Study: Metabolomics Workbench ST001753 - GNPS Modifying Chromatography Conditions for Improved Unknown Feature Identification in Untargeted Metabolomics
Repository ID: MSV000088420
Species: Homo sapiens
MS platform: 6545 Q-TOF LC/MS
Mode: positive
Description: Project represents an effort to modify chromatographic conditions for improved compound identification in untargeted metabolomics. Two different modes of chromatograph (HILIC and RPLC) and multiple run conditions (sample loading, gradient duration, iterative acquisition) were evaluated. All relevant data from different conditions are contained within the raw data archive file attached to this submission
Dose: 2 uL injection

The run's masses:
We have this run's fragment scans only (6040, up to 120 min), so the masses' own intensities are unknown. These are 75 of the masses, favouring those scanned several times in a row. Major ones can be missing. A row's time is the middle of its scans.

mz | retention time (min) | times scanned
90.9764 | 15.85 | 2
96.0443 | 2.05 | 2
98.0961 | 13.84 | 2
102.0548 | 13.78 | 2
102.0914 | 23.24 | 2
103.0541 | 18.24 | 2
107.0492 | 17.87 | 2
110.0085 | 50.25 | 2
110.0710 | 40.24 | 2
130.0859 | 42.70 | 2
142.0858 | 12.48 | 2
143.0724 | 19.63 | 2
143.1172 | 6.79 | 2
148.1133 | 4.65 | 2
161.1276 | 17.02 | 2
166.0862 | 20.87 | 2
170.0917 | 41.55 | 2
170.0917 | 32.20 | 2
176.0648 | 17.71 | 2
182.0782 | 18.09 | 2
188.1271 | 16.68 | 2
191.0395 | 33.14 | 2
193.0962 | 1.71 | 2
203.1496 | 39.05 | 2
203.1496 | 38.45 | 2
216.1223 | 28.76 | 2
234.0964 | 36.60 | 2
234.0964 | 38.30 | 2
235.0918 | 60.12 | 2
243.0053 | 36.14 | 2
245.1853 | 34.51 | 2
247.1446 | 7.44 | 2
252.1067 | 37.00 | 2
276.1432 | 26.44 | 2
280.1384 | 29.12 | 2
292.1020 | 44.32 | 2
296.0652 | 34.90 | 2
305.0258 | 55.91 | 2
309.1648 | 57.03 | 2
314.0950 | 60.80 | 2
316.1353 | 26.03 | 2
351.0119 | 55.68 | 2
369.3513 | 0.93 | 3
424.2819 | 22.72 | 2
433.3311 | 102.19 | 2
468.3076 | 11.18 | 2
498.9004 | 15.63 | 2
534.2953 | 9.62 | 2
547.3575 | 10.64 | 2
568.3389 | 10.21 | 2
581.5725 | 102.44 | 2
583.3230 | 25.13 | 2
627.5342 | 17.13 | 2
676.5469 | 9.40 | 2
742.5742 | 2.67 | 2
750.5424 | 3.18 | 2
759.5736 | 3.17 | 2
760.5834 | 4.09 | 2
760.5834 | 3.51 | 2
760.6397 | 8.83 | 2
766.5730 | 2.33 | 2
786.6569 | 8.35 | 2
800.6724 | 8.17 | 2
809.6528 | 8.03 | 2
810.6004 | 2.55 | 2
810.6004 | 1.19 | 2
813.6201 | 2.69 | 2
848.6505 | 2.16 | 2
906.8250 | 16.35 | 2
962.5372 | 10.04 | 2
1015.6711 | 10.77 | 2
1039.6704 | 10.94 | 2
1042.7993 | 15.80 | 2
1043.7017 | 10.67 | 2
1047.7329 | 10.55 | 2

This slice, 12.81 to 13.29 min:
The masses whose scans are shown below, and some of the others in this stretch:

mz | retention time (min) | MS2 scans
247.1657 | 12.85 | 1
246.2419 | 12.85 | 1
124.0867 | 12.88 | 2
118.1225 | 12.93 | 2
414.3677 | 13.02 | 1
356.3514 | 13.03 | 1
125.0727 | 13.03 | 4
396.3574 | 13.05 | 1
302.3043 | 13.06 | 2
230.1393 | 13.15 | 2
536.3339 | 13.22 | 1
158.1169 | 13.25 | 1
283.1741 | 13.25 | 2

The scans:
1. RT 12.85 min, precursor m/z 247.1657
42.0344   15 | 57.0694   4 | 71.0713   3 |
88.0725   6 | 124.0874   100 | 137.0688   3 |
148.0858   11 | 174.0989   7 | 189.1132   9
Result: Composition C12H19N6+; not identified further.

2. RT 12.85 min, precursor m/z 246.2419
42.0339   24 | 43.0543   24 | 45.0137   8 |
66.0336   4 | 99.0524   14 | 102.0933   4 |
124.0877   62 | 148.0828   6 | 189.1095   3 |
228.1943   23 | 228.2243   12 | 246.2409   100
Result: Small ions: 43.0543 C3H7+, 42.0339 C2H4N+. Candidate ion formulas, none certain: C14H32NO2+ 0.23.

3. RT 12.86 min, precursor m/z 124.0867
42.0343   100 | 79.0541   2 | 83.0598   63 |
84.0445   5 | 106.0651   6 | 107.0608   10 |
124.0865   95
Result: Peaks explained: 107.0608 C6H7N2+, 83.0598 C4H7N2+, 42.0343 C2H4N+. Composition C6H10N3+; not identified further.

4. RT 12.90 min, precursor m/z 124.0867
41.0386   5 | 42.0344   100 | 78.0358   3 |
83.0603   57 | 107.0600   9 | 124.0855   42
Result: Composition C6H10N3+; not identified further.

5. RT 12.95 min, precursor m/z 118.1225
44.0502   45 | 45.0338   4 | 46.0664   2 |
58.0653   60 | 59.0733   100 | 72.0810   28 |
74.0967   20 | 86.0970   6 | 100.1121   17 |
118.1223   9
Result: Precursor loses H2O to 100.1121, C2H6O to 72.0810. Assigned ions: 72.0810 C4H10N+, 58.0653 C3H8N+, 44.0502 C2H6N+. Likely N,N-Diethylethanolamine, CCN(CC)CCO (C6H15NO, [M+H]+). Likely class: Organonitrogen compounds.
Candidates for C6H15NO [M+H]+, with the chance of each:
0.80 N,N-Diethylethanolamine, CCN(CC)CCO
0.20 other

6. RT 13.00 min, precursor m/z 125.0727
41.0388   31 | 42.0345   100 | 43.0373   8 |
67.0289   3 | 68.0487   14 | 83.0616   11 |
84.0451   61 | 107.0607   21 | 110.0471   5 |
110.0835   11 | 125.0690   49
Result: Composition C6H9N2O+; not identified further.

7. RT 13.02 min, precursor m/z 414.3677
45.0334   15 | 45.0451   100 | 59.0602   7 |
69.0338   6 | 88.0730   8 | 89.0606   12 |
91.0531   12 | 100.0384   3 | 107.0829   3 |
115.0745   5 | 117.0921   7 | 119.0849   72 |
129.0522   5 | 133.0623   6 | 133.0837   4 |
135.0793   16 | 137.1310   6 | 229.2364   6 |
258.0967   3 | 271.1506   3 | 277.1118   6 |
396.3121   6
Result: Small ions: 119.0849 C9H11+, 89.0606 C4H9O2+, 69.0338 C4H5O+, 59.0602 C2H7N2+, 45.0334 C2H5O+. Candidate ion formulas, none certain: C23H48N3O3+ 0.31.

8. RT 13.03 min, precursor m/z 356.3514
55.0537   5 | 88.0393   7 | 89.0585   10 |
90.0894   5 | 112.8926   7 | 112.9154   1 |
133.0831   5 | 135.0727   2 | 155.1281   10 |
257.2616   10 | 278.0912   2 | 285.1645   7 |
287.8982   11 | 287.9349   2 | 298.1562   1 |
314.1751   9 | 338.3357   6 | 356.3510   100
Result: Tentative composition C22H46NO2+.

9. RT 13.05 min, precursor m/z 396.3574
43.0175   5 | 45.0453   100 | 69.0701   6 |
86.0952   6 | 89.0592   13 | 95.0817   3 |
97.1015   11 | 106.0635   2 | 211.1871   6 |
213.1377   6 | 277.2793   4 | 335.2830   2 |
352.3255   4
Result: Small ions: 97.1015 C7H13+, 89.0592 C4H9O2+, 69.0701 C5H9+, 43.0175 C2H3O+. Candidate ion formulas, none certain: C23H46N3O2+ 0.53. If right, neutral C23H45N3O2, [M+H]+.

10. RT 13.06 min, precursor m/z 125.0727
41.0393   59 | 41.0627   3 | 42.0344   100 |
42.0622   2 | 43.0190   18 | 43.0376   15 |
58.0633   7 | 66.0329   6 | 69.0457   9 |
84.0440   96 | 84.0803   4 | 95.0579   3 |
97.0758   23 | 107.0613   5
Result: Composition C6H9N2O+; not identified further.

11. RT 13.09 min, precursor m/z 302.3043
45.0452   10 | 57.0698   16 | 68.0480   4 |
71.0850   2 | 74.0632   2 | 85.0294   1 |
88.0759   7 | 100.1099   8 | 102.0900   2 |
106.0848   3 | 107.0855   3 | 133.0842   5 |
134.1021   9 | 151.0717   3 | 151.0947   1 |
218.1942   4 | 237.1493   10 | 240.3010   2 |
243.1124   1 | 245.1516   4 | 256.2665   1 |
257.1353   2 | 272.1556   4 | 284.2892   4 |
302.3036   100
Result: Composition C18H40NO2+; not identified further.

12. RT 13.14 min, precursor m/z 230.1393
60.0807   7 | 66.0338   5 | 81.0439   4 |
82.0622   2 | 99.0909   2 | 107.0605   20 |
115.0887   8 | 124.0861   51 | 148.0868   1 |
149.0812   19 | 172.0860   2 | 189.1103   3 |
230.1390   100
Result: Composition C12H16N5+; not identified further. Likely class: Diazines.

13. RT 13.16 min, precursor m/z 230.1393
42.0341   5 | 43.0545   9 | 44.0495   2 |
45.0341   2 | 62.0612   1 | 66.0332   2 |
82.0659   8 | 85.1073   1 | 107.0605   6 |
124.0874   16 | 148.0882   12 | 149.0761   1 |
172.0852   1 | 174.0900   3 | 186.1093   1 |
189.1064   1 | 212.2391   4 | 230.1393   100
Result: Assigned ions: 124.0874 C6H10N3+, 82.0659 C5H8N+, 43.0545 C3H7+. Composition C12H16N5+; not identified further. Likely class: Diazines.

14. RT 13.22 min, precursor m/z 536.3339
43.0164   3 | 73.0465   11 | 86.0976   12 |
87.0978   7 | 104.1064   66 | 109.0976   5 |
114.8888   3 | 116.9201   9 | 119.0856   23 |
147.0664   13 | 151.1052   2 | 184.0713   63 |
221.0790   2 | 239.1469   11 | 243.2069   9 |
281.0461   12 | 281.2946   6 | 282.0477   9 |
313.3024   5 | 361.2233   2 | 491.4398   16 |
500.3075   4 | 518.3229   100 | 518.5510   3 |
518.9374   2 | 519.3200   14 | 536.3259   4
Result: Precursor loses H2O to 518.3229. Small ions: 119.0856 C9H11+, 104.1064 C5H14NO+. Commonly read as 104.1064 (choline), though other structures fit.

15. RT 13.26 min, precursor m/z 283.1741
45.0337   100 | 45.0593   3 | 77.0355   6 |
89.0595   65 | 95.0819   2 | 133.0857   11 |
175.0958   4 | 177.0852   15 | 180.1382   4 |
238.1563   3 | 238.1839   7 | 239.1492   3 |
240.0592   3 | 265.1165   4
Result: [M+H]+ of C12H26O7; best candidate, uncertain: Hexaethylene glycol, OCCOCCOCCOCCOCCOCCO. This ion alone may not settle the call.

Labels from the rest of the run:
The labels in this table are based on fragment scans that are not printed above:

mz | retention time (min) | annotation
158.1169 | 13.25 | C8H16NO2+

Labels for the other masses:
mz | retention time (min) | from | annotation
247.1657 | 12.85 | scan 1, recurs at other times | C12H19N6+ (perhaps background, or a peak's tail)
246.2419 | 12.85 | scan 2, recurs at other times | unassigned (perhaps background, or a peak's tail)
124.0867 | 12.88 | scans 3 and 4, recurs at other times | C6H10N3+ (perhaps background, or a peak's tail)
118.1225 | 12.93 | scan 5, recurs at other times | likely N,N-Diethylethanolamine, C6H15NO [M+H]+, usually a lab contaminant (perhaps background, or a peak's tail)
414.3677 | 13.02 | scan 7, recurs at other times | unassigned (perhaps background, or a peak's tail)
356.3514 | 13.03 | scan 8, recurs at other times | tentatively C22H46NO2+ (perhaps background, or a peak's tail)
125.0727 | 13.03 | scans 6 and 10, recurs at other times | C6H9N2O+ (perhaps background, or a peak's tail)
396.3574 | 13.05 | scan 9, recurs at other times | unassigned (perhaps background, or a peak's tail)
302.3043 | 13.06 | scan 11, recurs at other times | probably C18H40NO2+ (perhaps background, or a peak's tail)
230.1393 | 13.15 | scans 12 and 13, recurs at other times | C12H16N5+ (perhaps background, or a peak's tail)
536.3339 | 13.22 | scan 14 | unassigned
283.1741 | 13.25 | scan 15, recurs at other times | tentatively Hexaethylene glycol, C12H26O7 [M+H]+, usually a lab contaminant (perhaps background, or a peak's tail)